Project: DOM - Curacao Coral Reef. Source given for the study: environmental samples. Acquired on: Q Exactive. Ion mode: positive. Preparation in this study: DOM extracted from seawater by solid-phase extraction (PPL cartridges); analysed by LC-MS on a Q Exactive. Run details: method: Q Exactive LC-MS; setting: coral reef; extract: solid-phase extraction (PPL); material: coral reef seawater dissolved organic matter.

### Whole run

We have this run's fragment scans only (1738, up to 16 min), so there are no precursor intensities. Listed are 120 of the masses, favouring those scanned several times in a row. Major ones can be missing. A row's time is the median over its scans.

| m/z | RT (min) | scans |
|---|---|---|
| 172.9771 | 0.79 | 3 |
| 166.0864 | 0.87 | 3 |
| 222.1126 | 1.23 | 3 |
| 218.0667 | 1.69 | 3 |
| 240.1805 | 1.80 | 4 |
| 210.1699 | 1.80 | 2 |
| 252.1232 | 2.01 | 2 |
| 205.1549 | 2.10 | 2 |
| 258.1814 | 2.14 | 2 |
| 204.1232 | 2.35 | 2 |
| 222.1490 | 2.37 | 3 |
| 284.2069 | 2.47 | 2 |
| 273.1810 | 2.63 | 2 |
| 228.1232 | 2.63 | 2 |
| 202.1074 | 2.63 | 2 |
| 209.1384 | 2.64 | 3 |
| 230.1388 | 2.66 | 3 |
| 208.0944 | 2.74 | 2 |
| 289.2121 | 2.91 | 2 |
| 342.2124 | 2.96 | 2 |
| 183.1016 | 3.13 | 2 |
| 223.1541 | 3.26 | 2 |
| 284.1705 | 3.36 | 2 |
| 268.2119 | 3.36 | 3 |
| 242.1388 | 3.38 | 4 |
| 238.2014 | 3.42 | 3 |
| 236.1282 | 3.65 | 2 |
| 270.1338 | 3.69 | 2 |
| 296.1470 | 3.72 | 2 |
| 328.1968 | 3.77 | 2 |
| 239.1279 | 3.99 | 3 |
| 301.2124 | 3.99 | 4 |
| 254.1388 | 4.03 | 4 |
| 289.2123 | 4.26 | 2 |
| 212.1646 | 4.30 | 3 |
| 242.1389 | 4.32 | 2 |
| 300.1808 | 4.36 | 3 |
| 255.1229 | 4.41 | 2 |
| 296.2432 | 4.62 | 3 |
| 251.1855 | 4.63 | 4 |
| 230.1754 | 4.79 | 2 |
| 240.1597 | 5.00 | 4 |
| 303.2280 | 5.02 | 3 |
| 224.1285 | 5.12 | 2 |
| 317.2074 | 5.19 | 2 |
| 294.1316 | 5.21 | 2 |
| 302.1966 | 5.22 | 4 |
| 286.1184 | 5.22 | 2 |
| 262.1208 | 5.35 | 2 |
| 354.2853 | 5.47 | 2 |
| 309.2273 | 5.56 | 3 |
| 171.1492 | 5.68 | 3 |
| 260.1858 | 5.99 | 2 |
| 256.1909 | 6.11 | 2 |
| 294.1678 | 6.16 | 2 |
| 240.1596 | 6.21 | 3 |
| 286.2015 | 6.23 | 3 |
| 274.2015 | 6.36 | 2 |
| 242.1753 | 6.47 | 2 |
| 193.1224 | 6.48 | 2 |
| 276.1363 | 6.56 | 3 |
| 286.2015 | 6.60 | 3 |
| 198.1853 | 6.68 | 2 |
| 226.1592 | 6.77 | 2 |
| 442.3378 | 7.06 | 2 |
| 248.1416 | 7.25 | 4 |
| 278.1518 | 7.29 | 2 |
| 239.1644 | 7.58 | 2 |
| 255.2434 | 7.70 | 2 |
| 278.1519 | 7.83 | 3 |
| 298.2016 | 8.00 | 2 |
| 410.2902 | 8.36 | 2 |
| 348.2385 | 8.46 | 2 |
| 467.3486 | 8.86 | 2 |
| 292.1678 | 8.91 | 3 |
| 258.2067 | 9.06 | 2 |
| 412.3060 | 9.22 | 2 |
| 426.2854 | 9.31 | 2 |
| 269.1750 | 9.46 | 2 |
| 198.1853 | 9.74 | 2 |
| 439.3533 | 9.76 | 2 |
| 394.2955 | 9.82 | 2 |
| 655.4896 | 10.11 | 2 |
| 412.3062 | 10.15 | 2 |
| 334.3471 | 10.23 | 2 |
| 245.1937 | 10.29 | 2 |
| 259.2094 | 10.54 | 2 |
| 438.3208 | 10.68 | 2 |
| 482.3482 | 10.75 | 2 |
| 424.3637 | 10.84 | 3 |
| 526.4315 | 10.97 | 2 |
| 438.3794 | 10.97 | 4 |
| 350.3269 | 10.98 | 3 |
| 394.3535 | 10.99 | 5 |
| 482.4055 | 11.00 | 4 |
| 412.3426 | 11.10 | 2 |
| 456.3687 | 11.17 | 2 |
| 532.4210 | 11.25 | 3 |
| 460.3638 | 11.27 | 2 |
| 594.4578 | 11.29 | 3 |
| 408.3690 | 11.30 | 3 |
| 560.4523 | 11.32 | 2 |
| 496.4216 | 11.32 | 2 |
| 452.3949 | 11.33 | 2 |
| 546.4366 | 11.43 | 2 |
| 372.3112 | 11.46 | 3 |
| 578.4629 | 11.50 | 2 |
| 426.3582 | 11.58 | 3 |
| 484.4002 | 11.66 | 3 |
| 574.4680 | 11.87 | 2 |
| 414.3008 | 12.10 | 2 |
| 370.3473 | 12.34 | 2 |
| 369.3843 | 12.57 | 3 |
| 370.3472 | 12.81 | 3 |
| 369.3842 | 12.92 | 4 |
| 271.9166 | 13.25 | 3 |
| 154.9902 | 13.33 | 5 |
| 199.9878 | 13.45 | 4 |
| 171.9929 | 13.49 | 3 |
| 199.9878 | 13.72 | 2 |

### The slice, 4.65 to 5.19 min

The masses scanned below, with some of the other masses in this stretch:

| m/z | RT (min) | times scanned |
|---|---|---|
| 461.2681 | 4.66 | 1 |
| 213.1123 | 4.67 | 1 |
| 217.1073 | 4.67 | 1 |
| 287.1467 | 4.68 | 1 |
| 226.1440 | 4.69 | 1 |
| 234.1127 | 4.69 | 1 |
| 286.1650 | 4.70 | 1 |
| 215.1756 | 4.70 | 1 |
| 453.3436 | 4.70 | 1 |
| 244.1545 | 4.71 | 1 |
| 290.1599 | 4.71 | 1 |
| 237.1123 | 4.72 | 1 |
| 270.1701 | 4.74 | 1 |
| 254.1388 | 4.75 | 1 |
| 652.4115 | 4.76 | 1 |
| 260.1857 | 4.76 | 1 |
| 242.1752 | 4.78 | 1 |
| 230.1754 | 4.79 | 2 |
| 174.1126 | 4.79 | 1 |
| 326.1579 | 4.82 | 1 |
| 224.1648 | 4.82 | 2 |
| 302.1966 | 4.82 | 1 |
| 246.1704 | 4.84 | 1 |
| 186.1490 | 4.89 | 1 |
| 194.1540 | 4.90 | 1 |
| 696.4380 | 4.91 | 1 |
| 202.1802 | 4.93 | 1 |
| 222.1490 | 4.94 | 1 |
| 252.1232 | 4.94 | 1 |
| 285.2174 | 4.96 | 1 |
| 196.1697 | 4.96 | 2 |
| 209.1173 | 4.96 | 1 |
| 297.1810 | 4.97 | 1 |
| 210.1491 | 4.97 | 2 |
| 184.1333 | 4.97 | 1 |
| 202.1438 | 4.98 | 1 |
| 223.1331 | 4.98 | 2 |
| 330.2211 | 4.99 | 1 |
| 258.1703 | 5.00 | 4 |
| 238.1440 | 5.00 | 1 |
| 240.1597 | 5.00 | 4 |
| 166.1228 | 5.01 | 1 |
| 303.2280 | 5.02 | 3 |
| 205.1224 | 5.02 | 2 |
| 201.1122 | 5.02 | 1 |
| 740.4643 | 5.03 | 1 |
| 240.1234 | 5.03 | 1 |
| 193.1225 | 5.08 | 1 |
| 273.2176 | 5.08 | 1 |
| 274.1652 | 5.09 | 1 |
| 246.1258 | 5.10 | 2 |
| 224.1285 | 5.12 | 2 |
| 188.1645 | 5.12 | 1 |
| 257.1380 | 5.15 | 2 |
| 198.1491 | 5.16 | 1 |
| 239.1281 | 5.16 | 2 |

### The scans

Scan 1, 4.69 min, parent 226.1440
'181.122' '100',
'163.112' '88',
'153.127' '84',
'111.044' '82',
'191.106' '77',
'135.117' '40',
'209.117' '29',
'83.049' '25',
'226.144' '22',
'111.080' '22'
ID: Composition C12H20NO3+; not identified further.
Peak formulas, by exact mass: 83.049: C5H7O+ (C7H13NO2 lost); 111.044: C6H7O2+ (C6H13NO lost); 111.080: C7H11O+ (C5H9NO2 lost); 135.117: C10H15+ (C2H5NO3 lost); 153.127: C10H17O+ (C2H3NO2 lost); 163.112: C11H15O+ (CH5NO2 lost); 181.122: C11H17O2+ (CH3NO lost); 191.106: C12H15O2+ (H2O + NH3 lost); 209.117: C12H17O3+ (NH3 lost); 226.144: C12H20NO3+ precursor

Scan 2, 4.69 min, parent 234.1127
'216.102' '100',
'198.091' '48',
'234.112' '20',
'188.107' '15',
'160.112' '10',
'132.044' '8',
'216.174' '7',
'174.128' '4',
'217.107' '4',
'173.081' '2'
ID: Likely formula C13H15NO3 ([M+H]+, ion C13H16NO3+).
Peak formulas, by exact mass: 132.044: C8H6NO+ (C5H10O2 lost); 160.112: C11H14N+ (C2H2O3 lost); 188.107: C12H14NO+ (CH2O2 lost); 198.091: C13H12NO+ (2 H2O lost); 216.102: C13H14NO2+ (H2O lost); 234.112: C13H16NO3+ precursor
Ranked candidates for C13H15NO3 [M+H]+: O=C(O)CCCCC1C(O)=Nc2ccccc21 (in silico), p=10%; other, p=90%

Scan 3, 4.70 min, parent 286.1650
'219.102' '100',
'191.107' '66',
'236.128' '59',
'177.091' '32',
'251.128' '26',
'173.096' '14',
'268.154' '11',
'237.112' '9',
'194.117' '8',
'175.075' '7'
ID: Composition C14H24NO5+; not identified further.
Peak formulas, by exact mass: 173.096: C12H13O+; 175.075: C11H11O2+; 177.091: C11H13O2+; 191.107: C12H15O2+; 194.117: C11H16NO2+ (C3H8O3 lost); 219.102: C13H15O3+; 236.128: C13H18NO3+; 237.112: C13H17O4+; 251.128: C14H19O4+ (H2O + NH3 lost); 268.154: C14H22NO4+ (H2O lost)

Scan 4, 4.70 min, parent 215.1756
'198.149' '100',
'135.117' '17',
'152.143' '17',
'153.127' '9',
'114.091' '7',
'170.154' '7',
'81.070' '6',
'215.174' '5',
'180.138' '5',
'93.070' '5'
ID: Likely formula C11H22N2O2 ([M+H]+, ion C11H23N2O2+).
Peak formulas, by exact mass: 81.070: C6H9+ (C5H14N2O2 lost); 93.070: C7H9+; 114.091: C6H12NO+ (C5H11NO lost); 135.117: C10H15+; 152.143: C10H18N+ (CH5NO2 lost); 153.127: C10H17O+ (CH6N2O lost); 170.154: C10H20NO+ (CH3NO lost); 180.138: C11H18NO+ (H2O + NH3 lost); 198.149: C11H20NO2+ (NH3 lost); 215.174: C11H23N2O2+ precursor

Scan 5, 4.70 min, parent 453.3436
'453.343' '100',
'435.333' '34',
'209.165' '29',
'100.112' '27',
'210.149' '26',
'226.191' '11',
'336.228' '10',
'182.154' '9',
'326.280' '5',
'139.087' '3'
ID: Composition C24H45N4O4+; not identified further. Likely class: Lactams.
Peak formulas, by exact mass: 100.112: C6H14N+; 139.087: C7H11N2O+; 182.154: C11H20NO+; 209.165: C12H21N2O+; 210.149: C12H20NO2+; 226.191: C12H24N3O+; 326.280: C18H36N3O2+ (C6H9NO2 lost); 336.228: C18H30N3O3+ (C6H15NO lost); 435.333: C24H43N4O3+ (H2O lost); 453.343: C24H45N4O4+ precursor

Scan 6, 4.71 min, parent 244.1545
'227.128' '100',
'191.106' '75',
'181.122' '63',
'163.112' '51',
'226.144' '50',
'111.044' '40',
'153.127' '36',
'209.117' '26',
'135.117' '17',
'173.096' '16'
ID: Composition C12H22NO4+; not identified further.
Peak formulas, by exact mass: 111.044: C6H7O2+ (C6H15NO2 lost); 135.117: C10H15+ (C2H7NO4 lost); 153.127: C10H17O+ (C2H5NO3 lost); 163.112: C11H15O+; 173.096: C12H13O+; 181.122: C11H17O2+ (CH5NO2 lost); 191.106: C12H15O2+ (2 H2O + NH3 lost); 209.117: C12H17O3+ (H2O + NH3 lost); 226.144: C12H20NO3+ (H2O lost); 227.128: C12H19O4+ (NH3 lost)

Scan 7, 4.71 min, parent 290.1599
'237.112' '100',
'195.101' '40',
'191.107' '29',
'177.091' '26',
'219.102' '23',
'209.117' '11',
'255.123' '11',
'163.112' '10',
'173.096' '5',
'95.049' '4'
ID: Likely formula C13H20O6 ([M+NH4]+, ion C13H24NO6+).
Peak formulas, by exact mass: 163.112: C11H15O+; 173.096: C12H13O+; 177.091: C11H13O2+; 191.107: C12H15O2+; 195.101: C11H15O3+; 209.117: C12H17O3+; 219.102: C13H15O3+; 237.112: C13H17O4+ (2 H2O + NH3 lost); 255.123: C13H19O5+ (H2O + NH3 lost)

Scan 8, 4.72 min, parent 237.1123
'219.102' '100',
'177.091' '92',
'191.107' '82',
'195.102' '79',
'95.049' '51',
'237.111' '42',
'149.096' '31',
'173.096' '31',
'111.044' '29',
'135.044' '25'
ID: Elutes with scan 7, and the two masses fit one molecule, C13H20O6, as [M+NH4]+ there and [M+H-2H2O]+ here. The ion is then C13H17O4+.
Peak formulas, by exact mass: 95.049: C6H7O+ (C7H10O3 lost); 111.044: C6H7O2+ (C7H10O2 lost); 135.044: C8H7O2+ (C5H10O2 lost); 149.096: C10H13O+ (C3H4O3 lost); 173.096: C12H13O+ (CH2O2 + H2O lost); 177.091: C11H13O2+ (C2H4O2 lost); 191.107: C12H15O2+ (CH2O2 lost); 195.102: C11H15O3+ (C2H2O lost); 219.102: C13H15O3+ (H2O lost); 237.111: C13H17O4+ precursor

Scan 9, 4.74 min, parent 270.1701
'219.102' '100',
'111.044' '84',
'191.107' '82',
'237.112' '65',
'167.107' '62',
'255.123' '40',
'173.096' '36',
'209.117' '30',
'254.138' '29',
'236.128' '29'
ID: Tentative composition C14H24NO4+. Another ion of the same compound would help confirm this.
Peak formulas, by exact mass: 111.044: C6H7O2+ (C8H17NO2 lost); 167.107: C10H15O2+ (C4H9NO2 lost); 173.096: C12H13O+; 191.107: C12H15O2+; 209.117: C12H17O3+ (C2H7NO lost); 236.128: C13H18NO3+; 254.138: C13H20NO4+ (CH4 lost)

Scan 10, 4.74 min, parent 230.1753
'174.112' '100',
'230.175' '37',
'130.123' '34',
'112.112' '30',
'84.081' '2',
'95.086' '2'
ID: [M+H]+ of C12H23NO3, probably Icaridin, CCC(C)OC(=O)N1CCCCC1CCO. Likely class: Piperidines.
Peak formulas, by exact mass: 112.112: C7H14N+ (C5H10O3 lost); 130.123: C7H16NO+ (piece *N1CCCCC1CCO); 174.112: C8H16NO3+ (piece *OC(=O)N1CCCCC1CCO); 230.175: C12H24NO3+ precursor
Ranked candidates for C12H23NO3 [M+H]+: Icaridin, CCC(C)OC(=O)N1CCCCC1CCO, p=81%; other, p=19%

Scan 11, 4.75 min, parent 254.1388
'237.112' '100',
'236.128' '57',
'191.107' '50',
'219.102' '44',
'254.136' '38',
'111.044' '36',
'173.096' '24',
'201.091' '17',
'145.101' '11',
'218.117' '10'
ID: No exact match. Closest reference: Cycloheximide, CC1CC(C)C(=O)C(C(O)CC2CC(=O)N=C(O)C2)C1 ([M+H]+ 282.1700), shifted by -28.0313 (-C2H4). That gives C13H19NO4 ([M+H]+). The link is tentative.
Peak formulas, by exact mass: 145.101: C11H13+ (C2H7NO4 lost); 173.096: C12H13O+; 191.107: C12H15O2+ (CH5NO2 lost); 201.091: C13H13O2+ (2 H2O + NH3 lost); 218.117: C13H16NO2+ (2 H2O lost); 219.102: C13H15O3+ (H2O + NH3 lost); 236.128: C13H18NO3+ (H2O lost); 237.112: C13H17O4+ (NH3 lost); 254.136: C13H20NO4+ precursor

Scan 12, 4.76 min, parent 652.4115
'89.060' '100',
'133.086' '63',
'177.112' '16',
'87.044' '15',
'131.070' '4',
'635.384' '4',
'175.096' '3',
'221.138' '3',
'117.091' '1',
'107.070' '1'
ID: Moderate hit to HO-PEG14-OH, OCCOCCOCCOCCOCCOCCOCCOCCOCCOCCOCCOCCOCCOCCO; C28H58O15 as [M+NH4]+. The formula is firmer than the structure.
Peak formulas, by exact mass: 87.044: C4H7O2+; 89.060: C4H9O2+; 117.091: C6H13O2+; 131.070: C6H11O3+; 133.086: C6H13O3+; 175.096: C8H15O4+; 177.112: C8H17O4+; 221.138: C10H21O5+

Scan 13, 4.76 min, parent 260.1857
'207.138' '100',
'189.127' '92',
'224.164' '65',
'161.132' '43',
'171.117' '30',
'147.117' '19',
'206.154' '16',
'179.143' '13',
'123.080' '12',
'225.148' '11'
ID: Composition C13H26NO4+; not identified further.
Peak formulas, by exact mass: 123.080: C8H11O+; 147.117: C11H15+; 161.132: C12H17+; 171.117: C13H15+; 179.143: C12H19O+; 189.127: C13H17O+; 206.154: C13H20NO+ (3 H2O lost); 207.138: C13H19O2+ (2 H2O + NH3 lost); 224.164: C13H22NO2+ (2 H2O lost); 225.148: C13H21O3+ (H2O + NH3 lost)

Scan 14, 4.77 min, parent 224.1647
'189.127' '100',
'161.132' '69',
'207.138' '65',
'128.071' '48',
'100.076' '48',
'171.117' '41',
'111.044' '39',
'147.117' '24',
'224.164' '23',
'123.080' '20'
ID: Composition C13H22NO2+; not identified further.
Peak formulas, by exact mass: 100.076: C5H10NO+ (C8H12O lost); 111.044: C6H7O2+ (C7H15N lost); 123.080: C8H11O+ (C5H11NO lost); 128.071: C6H10NO2+ (C7H12 lost); 147.117: C11H15+ (C2H7NO2 lost); 161.132: C12H17+ (CH5NO2 lost); 171.117: C13H15+ (2 H2O + NH3 lost); 189.127: C13H17O+ (H2O + NH3 lost); 207.138: C13H19O2+ (NH3 lost); 224.164: C13H22NO2+ precursor

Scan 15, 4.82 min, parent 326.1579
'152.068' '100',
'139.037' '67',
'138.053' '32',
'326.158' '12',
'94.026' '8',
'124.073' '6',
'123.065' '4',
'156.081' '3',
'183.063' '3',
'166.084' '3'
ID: Tentative composition C14H25NNaO6+. Another ion of the same compound would help confirm this.
Peak formulas, by exact mass: 94.026: C3H5NNaO+; 123.065: C4H11O4+; 124.073: C5H11NNaO+; 138.053: C5H9NNaO2+ (C9H16O4 lost); 139.037: C5H8NaO3+ (C9H17NO3 lost); 152.068: C6H11NNaO2+ (C8H14O4 lost); 326.158: C14H25NNaO6+ precursor

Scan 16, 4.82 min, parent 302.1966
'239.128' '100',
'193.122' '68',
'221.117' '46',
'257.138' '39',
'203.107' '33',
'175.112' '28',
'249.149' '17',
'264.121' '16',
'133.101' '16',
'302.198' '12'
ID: Likely formula C15H24O5 ([M+NH4]+, ion C15H28NO5+).
Peak formulas, by exact mass: 133.101: C10H13+; 175.112: C12H15O+; 193.122: C12H17O2+; 203.107: C13H15O2+; 221.117: C13H17O3+; 239.128: C13H19O4+; 249.149: C15H21O3+ (2 H2O + NH3 lost); 257.138: C13H21O5+ (C2H7N lost); 302.198: C15H28NO5+ precursor

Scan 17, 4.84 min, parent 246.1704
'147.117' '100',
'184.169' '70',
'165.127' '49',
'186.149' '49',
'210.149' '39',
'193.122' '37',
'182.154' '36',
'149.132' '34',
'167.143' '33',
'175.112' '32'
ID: Composition C12H24NO4+; not identified further.
Peak formulas, by exact mass: 147.117: C11H15+; 149.132: C11H17+; 165.127: C11H17O+; 167.143: C11H19O+ (CH5NO3 lost); 175.112: C12H15O+; 182.154: C11H20NO+ (CH2O2 + H2O lost); 184.169: C11H22NO+ (CH2O3 lost); 186.149: C10H20NO2+ (C2H4O2 lost); 193.122: C12H17O2+ (2 H2O + NH3 lost); 210.149: C12H20NO2+ (2 H2O lost)

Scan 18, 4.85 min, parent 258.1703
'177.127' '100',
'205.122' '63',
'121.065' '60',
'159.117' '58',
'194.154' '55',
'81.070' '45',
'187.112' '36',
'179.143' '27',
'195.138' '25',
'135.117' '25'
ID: Composition C13H24NO4+; not identified further.
Peak formulas, by exact mass: 81.070: C6H9+ (C7H15NO4 lost); 121.065: C8H9O+; 135.117: C10H15+ (C3H9NO4 lost); 159.117: C12H15+; 177.127: C12H17O+; 179.143: C12H19O+ (CH5NO3 lost); 187.112: C13H15O+; 194.154: C12H20NO+ (CH2O2 + H2O lost); 195.138: C12H19O2+ (CH5NO2 lost); 205.122: C13H17O2+ (2 H2O + NH3 lost)

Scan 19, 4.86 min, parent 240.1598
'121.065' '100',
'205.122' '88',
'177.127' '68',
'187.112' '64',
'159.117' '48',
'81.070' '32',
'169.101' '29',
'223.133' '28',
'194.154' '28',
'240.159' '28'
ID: Composition C13H22NO3+; not identified further.
Peak formulas, by exact mass: 81.070: C6H9+ (C7H13NO3 lost); 121.065: C8H9O+ (C5H13NO2 lost); 159.117: C12H15+; 169.101: C13H13+; 177.127: C12H17O+ (CH5NO2 lost); 187.112: C13H15O+ (2 H2O + NH3 lost); 194.154: C12H20NO+ (CH2O2 lost); 205.122: C13H17O2+ (H2O + NH3 lost); 223.133: C13H19O3+ (NH3 lost); 240.159: C13H22NO3+ precursor

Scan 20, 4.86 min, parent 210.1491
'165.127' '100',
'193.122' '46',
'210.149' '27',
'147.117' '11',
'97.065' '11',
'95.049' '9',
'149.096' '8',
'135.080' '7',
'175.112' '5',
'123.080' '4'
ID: Composition C12H20NO2+; not identified further. May be an in-source fragment.
Peak formulas, by exact mass: 95.049: C6H7O+ (C6H13NO lost); 97.065: C6H9O+ (C6H11NO lost); 135.080: C9H11O+ (C3H9NO lost); 147.117: C11H15+ (CH5NO2 lost); 149.096: C10H13O+ (C2H7NO lost); 165.127: C11H17O+ (CH3NO lost); 175.112: C12H15O+ (H2O + NH3 lost); 193.122: C12H17O2+ (NH3 lost); 210.149: C12H20NO2+ precursor

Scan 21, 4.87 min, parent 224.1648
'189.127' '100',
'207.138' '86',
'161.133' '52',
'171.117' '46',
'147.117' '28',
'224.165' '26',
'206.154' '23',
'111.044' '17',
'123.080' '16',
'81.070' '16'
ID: Composition C13H22NO2+; not identified further.
Peak formulas, by exact mass: 81.070: C6H9+ (C7H13NO2 lost); 111.044: C6H7O2+ (C7H15N lost); 123.080: C8H11O+ (C5H11NO lost); 147.117: C11H15+ (C2H7NO2 lost); 161.133: C12H17+ (CH5NO2 lost); 171.117: C13H15+ (2 H2O + NH3 lost); 189.127: C13H17O+ (H2O + NH3 lost); 206.154: C13H20NO+ (H2O lost); 207.138: C13H19O2+ (NH3 lost); 224.165: C13H22NO2+ precursor

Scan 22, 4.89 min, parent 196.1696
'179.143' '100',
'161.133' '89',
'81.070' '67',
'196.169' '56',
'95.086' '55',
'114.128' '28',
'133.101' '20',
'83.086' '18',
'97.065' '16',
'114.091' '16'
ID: Composition C12H22NO+; not identified further.
Peak formulas, by exact mass: 81.070: C6H9+ (C6H13NO lost); 83.086: C6H11+ (C6H11NO lost); 95.086: C7H11+ (C5H11NO lost); 97.065: C6H9O+ (C6H13N lost); 114.091: C6H12NO+ (C6H10 lost); 114.128: C7H16N+ (C5H6O lost); 133.101: C10H13+; 161.133: C12H17+ (H2O + NH3 lost); 179.143: C12H19O+ (NH3 lost); 196.169: C12H22NO+ precursor

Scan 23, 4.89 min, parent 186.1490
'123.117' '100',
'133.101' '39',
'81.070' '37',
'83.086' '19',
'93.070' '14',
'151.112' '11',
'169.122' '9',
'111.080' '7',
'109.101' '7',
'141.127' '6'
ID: Composition C10H20NO2+; not identified further.
Peak formulas, by exact mass: 81.070: C6H9+ (C4H11NO2 lost); 83.086: C6H11+ (C4H9NO2 lost); 93.070: C7H9+; 109.101: C8H13+ (C2H7NO2 lost); 111.080: C7H11O+ (C3H9NO lost); 123.117: C9H15+ (CH5NO2 lost); 133.101: C10H13+ (2 H2O + NH3 lost); 141.127: C9H17O+ (CH3NO lost); 151.112: C10H15O+ (H2O + NH3 lost); 169.122: C10H17O2+ (NH3 lost)

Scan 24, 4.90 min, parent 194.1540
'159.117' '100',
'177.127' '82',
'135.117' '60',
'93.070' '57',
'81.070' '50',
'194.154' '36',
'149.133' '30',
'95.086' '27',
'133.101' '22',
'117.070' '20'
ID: Composition C12H20NO+; not identified further.
Peak formulas, by exact mass: 81.070: C6H9+ (C6H11NO lost); 93.070: C7H9+ (C5H11NO lost); 95.086: C7H11+ (C5H9NO lost); 117.070: C9H9+; 133.101: C10H13+ (C2H7NO lost); 135.117: C10H15+ (C2H5NO lost); 149.133: C11H17+ (CH3NO lost); 159.117: C12H15+ (H2O + NH3 lost); 177.127: C12H17O+ (NH3 lost); 194.154: C12H20NO+ precursor

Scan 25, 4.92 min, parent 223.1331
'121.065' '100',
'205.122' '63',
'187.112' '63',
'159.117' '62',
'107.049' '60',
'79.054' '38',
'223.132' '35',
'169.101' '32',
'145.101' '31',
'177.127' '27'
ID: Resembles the [M+H]+ spectrum of Damsin (C=C1C(=O)OC2C1CCC(C)C1CCC(=O)C12C, m/z 249.1485); the precursor differs by -C2H2. That gives C13H18O3 ([M+H]+). The scaffold is a hypothesis.
Peak formulas, by exact mass: 79.054: C6H7+ (C7H12O3 lost); 107.049: C7H7O+ (C6H12O2 lost); 121.065: C8H9O+ (C5H10O2 lost); 145.101: C11H13+ (C2H6O3 lost); 159.117: C12H15+ (CH2O2 + H2O lost); 169.101: C13H13+ (3 H2O lost); 177.127: C12H17O+ (CH2O2 lost); 187.112: C13H15O+ (2 H2O lost); 205.122: C13H17O2+ (H2O lost); 223.132: C13H19O3+ precursor

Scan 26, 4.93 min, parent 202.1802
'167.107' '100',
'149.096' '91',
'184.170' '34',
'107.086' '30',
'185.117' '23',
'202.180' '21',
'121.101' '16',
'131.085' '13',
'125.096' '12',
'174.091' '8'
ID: Composition C11H24NO2+; not identified further.

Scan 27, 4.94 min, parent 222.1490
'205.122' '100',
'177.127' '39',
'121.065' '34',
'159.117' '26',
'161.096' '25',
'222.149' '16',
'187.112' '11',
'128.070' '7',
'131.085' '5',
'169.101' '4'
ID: Composition C13H20NO2+; not identified further.
Peak formulas, by exact mass: 121.065: C8H9O+ (C5H11NO lost); 128.070: C6H10NO2+ (C7H10 lost); 131.085: C10H11+ (C3H9NO2 lost); 159.117: C12H15+ (CH5NO2 lost); 161.096: C11H13O+ (C2H7NO lost); 169.101: C13H13+ (2 H2O + NH3 lost); 177.127: C12H17O+ (CH3NO lost); 187.112: C13H15O+ (H2O + NH3 lost); 205.122: C13H17O2+ (NH3 lost); 222.149: C13H20NO2+ precursor

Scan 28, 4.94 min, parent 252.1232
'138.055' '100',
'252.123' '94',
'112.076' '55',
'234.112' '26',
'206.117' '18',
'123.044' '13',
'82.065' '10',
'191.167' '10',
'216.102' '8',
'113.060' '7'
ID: Composition C13H18NO4+; not identified further.
Peak formulas, by exact mass: 82.065: C5H8N+ (C8H10O4 lost); 112.076: C6H10NO+ (C7H8O3 lost); 113.060: C6H9O2+ (C7H9NO2 lost); 123.044: C7H7O2+ (C6H11NO2 lost); 138.055: C7H8NO2+ (C6H10O2 lost); 206.117: C12H16NO2+ (CH2O2 lost); 216.102: C13H14NO2+ (2 H2O lost); 234.112: C13H16NO3+ (H2O lost); 252.123: C13H18NO4+ precursor

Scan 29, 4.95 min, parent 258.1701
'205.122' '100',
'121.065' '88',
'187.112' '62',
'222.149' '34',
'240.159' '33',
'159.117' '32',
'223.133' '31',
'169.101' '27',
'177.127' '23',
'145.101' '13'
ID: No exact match. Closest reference: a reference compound, NC(CCCCCC(=O)O)CCCCC(=O)O ([M+H]+ 246.1700), shifted by +12.0000 (+C). That gives C13H23NO4 ([M+H]+). The scaffold is a hypothesis.
Peak formulas, by exact mass: 121.065: C8H9O+; 145.101: C11H13+; 159.117: C12H15+; 169.101: C13H13+; 177.127: C12H17O+; 187.112: C13H15O+; 205.122: C13H17O2+ (2 H2O + NH3 lost); 223.133: C13H19O3+ (H2O + NH3 lost)

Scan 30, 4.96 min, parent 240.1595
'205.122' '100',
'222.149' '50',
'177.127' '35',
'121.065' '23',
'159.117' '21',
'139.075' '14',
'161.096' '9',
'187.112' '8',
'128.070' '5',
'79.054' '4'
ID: Composition C13H22NO3+; not identified further.
Peak formulas, by exact mass: 121.065: C8H9O+ (C5H13NO2 lost); 128.070: C6H10NO2+ (C7H12O lost); 139.075: C8H11O2+ (C5H11NO lost); 159.117: C12H15+; 161.096: C11H13O+; 177.127: C12H17O+ (CH5NO2 lost); 187.112: C13H15O+ (2 H2O + NH3 lost); 205.122: C13H17O2+ (H2O + NH3 lost); 222.149: C13H20NO2+ (H2O lost)

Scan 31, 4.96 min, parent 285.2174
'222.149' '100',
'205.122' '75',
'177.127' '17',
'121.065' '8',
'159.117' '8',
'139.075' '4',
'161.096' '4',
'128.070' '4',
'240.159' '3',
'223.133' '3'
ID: Low-mass fragments fit 121.065 C8H9O+. Formula candidates: C15H29N2O3+ 0.47.

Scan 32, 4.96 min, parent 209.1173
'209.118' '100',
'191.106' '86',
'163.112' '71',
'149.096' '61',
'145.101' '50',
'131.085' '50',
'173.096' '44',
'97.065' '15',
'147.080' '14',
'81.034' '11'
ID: Composition C12H17O3+; not identified further.
Peak formulas, by exact mass: 81.034: C5H5O+ (C7H12O2 lost); 97.065: C6H9O+ (C6H8O2 lost); 131.085: C10H11+ (C2H6O3 lost); 145.101: C11H13+ (CH2O2 + H2O lost); 147.080: C10H11O+ (C2H6O2 lost); 149.096: C10H13O+ (C2H4O2 lost); 163.112: C11H15O+ (CH2O2 lost); 173.096: C12H13O+ (2 H2O lost); 191.106: C12H15O2+ (H2O lost); 209.118: C12H17O3+ precursor

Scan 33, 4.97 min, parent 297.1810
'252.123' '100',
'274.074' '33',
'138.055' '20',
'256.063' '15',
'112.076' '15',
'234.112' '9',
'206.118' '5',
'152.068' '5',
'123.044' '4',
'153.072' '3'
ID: Tentative composition C15H25N2O4+.
Peak formulas, by exact mass: 112.076: C6H10NO+ (C9H15NO3 lost); 138.055: C7H8NO2+ (C8H17NO2 lost); 206.118: C12H16NO2+ (C3H9NO2 lost); 234.112: C13H16NO3+; 252.123: C13H18NO4+ (C2H7N lost)

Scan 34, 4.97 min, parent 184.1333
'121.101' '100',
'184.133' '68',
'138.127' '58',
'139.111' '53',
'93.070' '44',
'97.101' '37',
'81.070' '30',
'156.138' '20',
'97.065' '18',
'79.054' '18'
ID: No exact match. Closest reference: Sebacic acid, O=C(O)CCCCCCCCC(=O)O ([M+H-H2O]+ 185.1172), shifted by -0.9840 (+HN -O). Ion formula C10H18NO2+. The link is tentative.
Peak formulas, by exact mass: 79.054: C6H7+ (C4H11NO2 lost); 81.070: C6H9+ (C4H9NO2 lost); 93.070: C7H9+ (C3H9NO2 lost); 97.065: C6H9O+ (C4H9NO lost); 97.101: C7H13+ (C3H5NO2 lost); 138.127: C9H16N+ (CH2O2 lost); 139.111: C9H15O+ (CH3NO lost); 156.138: C9H18NO+ (CO lost); 184.133: C10H18NO2+ precursor

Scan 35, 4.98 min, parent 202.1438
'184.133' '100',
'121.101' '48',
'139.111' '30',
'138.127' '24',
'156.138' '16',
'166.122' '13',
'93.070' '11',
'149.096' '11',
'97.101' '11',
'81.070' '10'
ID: Tentatively 10-amino-10-oxodecanoic acid, NC(=O)CCCCCCCCC(=O)O (C10H19NO3, [M+H]+). Likely class: Fatty Acyls.
Peak formulas, by exact mass: 81.070: C6H9+ (C4H11NO3 lost); 93.070: C7H9+; 97.101: C7H13+ (C3H7NO3 lost); 138.127: C9H16N+ (CH2O2 + H2O lost); 139.111: C9H15O+ (CH5NO2 lost); 149.096: C10H13O+ (2 H2O + NH3 lost); 156.138: C9H18NO+ (CH2O2 lost); 166.122: C10H16NO+ (2 H2O lost); 184.133: C10H18NO2+ (H2O lost)
Ranked candidates for C10H19NO3 [M+H]+: 10-amino-10-oxodecanoic acid, NC(=O)CCCCCCCCC(=O)O, p=62%; 8-amino-3,6-dimethyl-8-oxooctanoic acid, CC(CCC(C)CC(=O)O)CC(N)=O, p=8%; other, p=30%

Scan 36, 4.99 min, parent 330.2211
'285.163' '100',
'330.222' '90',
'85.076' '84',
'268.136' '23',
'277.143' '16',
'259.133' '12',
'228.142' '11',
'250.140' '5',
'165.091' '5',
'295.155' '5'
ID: Mass differences fit C2H7N to 285.163. Low-mass fragments fit 85.076 C4H9N2+. Formula candidates: C16H32N3O2S+ 0.18.

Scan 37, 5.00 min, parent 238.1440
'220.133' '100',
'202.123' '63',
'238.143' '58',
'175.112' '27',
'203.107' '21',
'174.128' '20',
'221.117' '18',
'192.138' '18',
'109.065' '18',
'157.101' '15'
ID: Composition C13H20NO3+; not identified further.
Peak formulas, by exact mass: 109.065: C7H9O+ (C6H11NO2 lost); 157.101: C12H13+; 174.128: C12H16N+ (CH2O2 + H2O lost); 175.112: C12H15O+ (CH5NO2 lost); 192.138: C12H18NO+ (CH2O2 lost); 202.123: C13H16NO+ (2 H2O lost); 203.107: C13H15O2+ (H2O + NH3 lost); 220.133: C13H18NO2+ (H2O lost); 221.117: C13H17O3+ (NH3 lost); 238.143: C13H20NO3+ precursor

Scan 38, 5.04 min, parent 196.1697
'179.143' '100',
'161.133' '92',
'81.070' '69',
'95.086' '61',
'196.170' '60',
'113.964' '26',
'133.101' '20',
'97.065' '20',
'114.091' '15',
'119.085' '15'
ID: Composition C12H22NO+; not identified further.
Peak formulas, by exact mass: 81.070: C6H9+ (C6H13NO lost); 95.086: C7H11+ (C5H11NO lost); 97.065: C6H9O+ (C6H13N lost); 114.091: C6H12NO+ (C6H10 lost); 119.085: C9H11+; 133.101: C10H13+; 161.133: C12H17+ (H2O + NH3 lost); 179.143: C12H19O+ (NH3 lost); 196.170: C12H22NO+ precursor

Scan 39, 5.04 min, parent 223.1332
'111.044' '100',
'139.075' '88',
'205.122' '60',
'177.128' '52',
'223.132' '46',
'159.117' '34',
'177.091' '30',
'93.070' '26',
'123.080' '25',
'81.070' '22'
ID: Composition C13H19O3+; not identified further. This scan alone may not settle the call.
Peak formulas, by exact mass: 81.070: C6H9+ (C7H10O3 lost); 93.070: C7H9+ (C6H10O3 lost); 111.044: C6H7O2+ (C7H12O lost); 123.080: C8H11O+ (C5H8O2 lost); 139.075: C8H11O2+ (C5H8O lost); 159.117: C12H15+ (CH2O2 + H2O lost); 177.091: C11H13O2+ (C2H6O lost); 177.128: C12H17O+ (CH2O2 lost); 205.122: C13H17O2+ (H2O lost); 223.132: C13H19O3+ precursor

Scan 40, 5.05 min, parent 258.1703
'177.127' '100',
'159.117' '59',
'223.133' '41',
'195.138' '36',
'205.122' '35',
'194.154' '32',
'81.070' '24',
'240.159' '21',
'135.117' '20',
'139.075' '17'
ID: Composition C13H24NO4+; not identified further.
Peak formulas, by exact mass: 81.070: C6H9+ (C7H15NO4 lost); 135.117: C10H15+ (C3H9NO4 lost); 139.075: C8H11O2+ (C5H13NO2 lost); 159.117: C12H15+; 177.127: C12H17O+; 194.154: C12H20NO+ (CH2O2 + H2O lost); 195.138: C12H19O2+ (CH5NO2 lost); 205.122: C13H17O2+ (2 H2O + NH3 lost); 223.133: C13H19O3+ (H2O + NH3 lost); 240.159: C13H22NO3+ (H2O lost)

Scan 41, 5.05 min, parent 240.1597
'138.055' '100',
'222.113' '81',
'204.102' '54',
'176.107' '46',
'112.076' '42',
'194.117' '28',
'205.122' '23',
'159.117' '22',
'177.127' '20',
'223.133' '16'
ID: Composition C13H22NO3+; not identified further.
Peak formulas, by exact mass: 112.076: C6H10NO+ (C7H12O2 lost); 138.055: C7H8NO2+ (C6H14O lost); 159.117: C12H15+; 176.107: C11H14NO+; 177.127: C12H17O+ (CH5NO2 lost); 194.117: C11H16NO2+ (C2H6O lost); 205.122: C13H17O2+ (H2O + NH3 lost); 223.133: C13H19O3+ (NH3 lost)

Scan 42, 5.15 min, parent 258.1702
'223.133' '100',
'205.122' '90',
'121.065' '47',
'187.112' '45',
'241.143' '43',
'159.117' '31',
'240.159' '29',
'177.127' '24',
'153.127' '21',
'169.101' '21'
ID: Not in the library, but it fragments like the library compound (NC(CCCCCC(=O)O)CCCCC(=O)O) offset by +12.0000 = +C. That gives C13H23NO4 ([M+H]+). The formula is firmer than the structure.
Peak formulas, by exact mass: 121.065: C8H9O+; 159.117: C12H15+; 169.101: C13H13+; 177.127: C12H17O+; 187.112: C13H15O+; 205.122: C13H17O2+ (2 H2O + NH3 lost); 223.133: C13H19O3+ (H2O + NH3 lost); 241.143: C13H21O4+ (NH3 lost)

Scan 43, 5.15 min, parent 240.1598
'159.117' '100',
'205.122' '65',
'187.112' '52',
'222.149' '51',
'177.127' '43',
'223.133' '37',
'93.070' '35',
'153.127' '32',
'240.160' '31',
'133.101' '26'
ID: Composition C13H22NO3+; not identified further.
Peak formulas, by exact mass: 93.070: C7H9+ (C6H13NO3 lost); 133.101: C10H13+ (C3H9NO3 lost); 153.127: C10H17O+ (C3H5NO2 lost); 159.117: C12H15+; 177.127: C12H17O+ (CH5NO2 lost); 187.112: C13H15O+ (2 H2O + NH3 lost); 205.122: C13H17O2+ (H2O + NH3 lost); 222.149: C13H20NO2+ (H2O lost); 223.133: C13H19O3+ (NH3 lost); 240.160: C13H22NO3+ precursor

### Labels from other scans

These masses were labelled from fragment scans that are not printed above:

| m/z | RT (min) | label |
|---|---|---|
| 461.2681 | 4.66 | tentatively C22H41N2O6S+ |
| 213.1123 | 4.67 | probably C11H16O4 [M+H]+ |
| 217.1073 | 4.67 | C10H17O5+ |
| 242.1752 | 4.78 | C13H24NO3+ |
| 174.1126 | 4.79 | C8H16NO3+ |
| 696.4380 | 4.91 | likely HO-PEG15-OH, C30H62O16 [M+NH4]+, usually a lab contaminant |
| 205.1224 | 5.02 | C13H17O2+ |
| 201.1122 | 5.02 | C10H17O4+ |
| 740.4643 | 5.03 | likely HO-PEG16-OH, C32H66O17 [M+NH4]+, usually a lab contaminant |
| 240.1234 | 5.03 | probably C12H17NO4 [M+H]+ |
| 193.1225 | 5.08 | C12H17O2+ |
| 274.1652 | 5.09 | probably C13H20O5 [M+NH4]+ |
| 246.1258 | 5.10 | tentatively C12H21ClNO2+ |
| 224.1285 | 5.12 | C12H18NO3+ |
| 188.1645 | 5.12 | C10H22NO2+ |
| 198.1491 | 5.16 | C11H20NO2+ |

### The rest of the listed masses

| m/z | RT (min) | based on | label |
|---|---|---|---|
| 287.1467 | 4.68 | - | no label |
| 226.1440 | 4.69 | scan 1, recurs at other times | C12H20NO3+ (perhaps background, or a peak's tail) |
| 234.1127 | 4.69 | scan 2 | probably C13H15NO3 [M+H]+ |
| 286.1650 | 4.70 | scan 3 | C14H24NO5+ |
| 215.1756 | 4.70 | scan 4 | probably C11H22N2O2 [M+H]+ |
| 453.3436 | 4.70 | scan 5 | C24H45N4O4+ |
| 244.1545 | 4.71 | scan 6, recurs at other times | C12H22NO4+ (perhaps background, or a peak's tail) |
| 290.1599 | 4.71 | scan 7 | probably C13H20O6 [M+NH4]+ |
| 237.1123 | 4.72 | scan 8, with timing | probably [M+H-NH3]+ of the molecule that gives 254.1388 (C13H19NO4) |
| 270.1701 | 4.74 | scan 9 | tentatively C14H24NO4+ |
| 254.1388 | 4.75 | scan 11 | probably C13H19NO4 [M+H]+ |
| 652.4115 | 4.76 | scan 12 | tentatively HO-PEG14-OH or an isomer, C28H58O15 [M+NH4]+, usually a lab contaminant |
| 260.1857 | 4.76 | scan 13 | C13H26NO4+ |
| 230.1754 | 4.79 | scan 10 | likely Icaridin, C12H23NO3 [M+H]+ |
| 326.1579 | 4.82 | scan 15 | tentatively C14H25NNaO6+ |
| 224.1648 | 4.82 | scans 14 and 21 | C13H22NO2+ |
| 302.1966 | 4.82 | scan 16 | probably C15H24O5 [M+NH4]+ |
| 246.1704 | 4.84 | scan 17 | C12H24NO4+ |
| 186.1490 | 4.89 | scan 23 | C10H20NO2+ |
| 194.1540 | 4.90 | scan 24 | C12H20NO+ |
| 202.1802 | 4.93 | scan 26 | probably C11H24NO2+ |
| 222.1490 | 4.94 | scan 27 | C13H20NO2+ |
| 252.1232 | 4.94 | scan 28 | C13H18NO4+ |
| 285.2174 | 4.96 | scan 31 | no label |
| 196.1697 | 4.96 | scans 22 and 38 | C12H22NO+ |
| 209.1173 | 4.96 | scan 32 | C12H17O3+ |
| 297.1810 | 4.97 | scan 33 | tentatively C15H25N2O4+ |
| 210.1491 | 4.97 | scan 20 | C12H20NO2+ |
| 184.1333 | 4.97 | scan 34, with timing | probably [M+H-H2O]+ of the molecule that gives 202.1438 (tentatively 10-amino-10-oxodecanoic acid) |
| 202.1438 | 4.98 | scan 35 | tentatively 10-amino-10-oxodecanoic acid, C10H19NO3 [M+H]+ |
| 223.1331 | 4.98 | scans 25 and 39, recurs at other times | probably C13H18O3 [M+H]+ (perhaps background, or a peak's tail) |
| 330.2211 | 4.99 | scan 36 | no label |
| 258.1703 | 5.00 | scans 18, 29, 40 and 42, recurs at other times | probably C13H23NO4 [M+H]+ (perhaps background, or a peak's tail) |
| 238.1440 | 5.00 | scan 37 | C13H20NO3+ |
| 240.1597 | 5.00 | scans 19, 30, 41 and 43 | C13H22NO3+ |
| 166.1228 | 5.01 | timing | probably [M+H-2H2O]+ of the molecule that gives 202.1438 (tentatively 10-amino-10-oxodecanoic acid) |
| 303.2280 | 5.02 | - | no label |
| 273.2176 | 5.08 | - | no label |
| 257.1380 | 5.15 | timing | probably [M+H]+ of the molecule that gives 274.1652 (C13H20O5) |
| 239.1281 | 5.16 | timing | probably [M+H-H2O]+ of the molecule that gives 274.1652 (C13H20O5) |

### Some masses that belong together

- At 4.75 min, 2 masses probably come from one molecule, C13H19NO4: 254.1388 [M+H]+ and 237.1123 [M+H-NH3]+.
- At 4.98 min, 3 masses probably come from one molecule, tentatively 10-amino-10-oxodecanoic acid (C10H19NO3): 202.1438 [M+H]+, 184.1333 [M+H-H2O]+ and 166.1228 [M+H-2H2O]+.
- At 5.09 min, 3 masses probably come from one molecule, C13H20O5: 274.1652 [M+NH4]+, 257.1380 [M+H]+ and 239.1281 [M+H-H2O]+.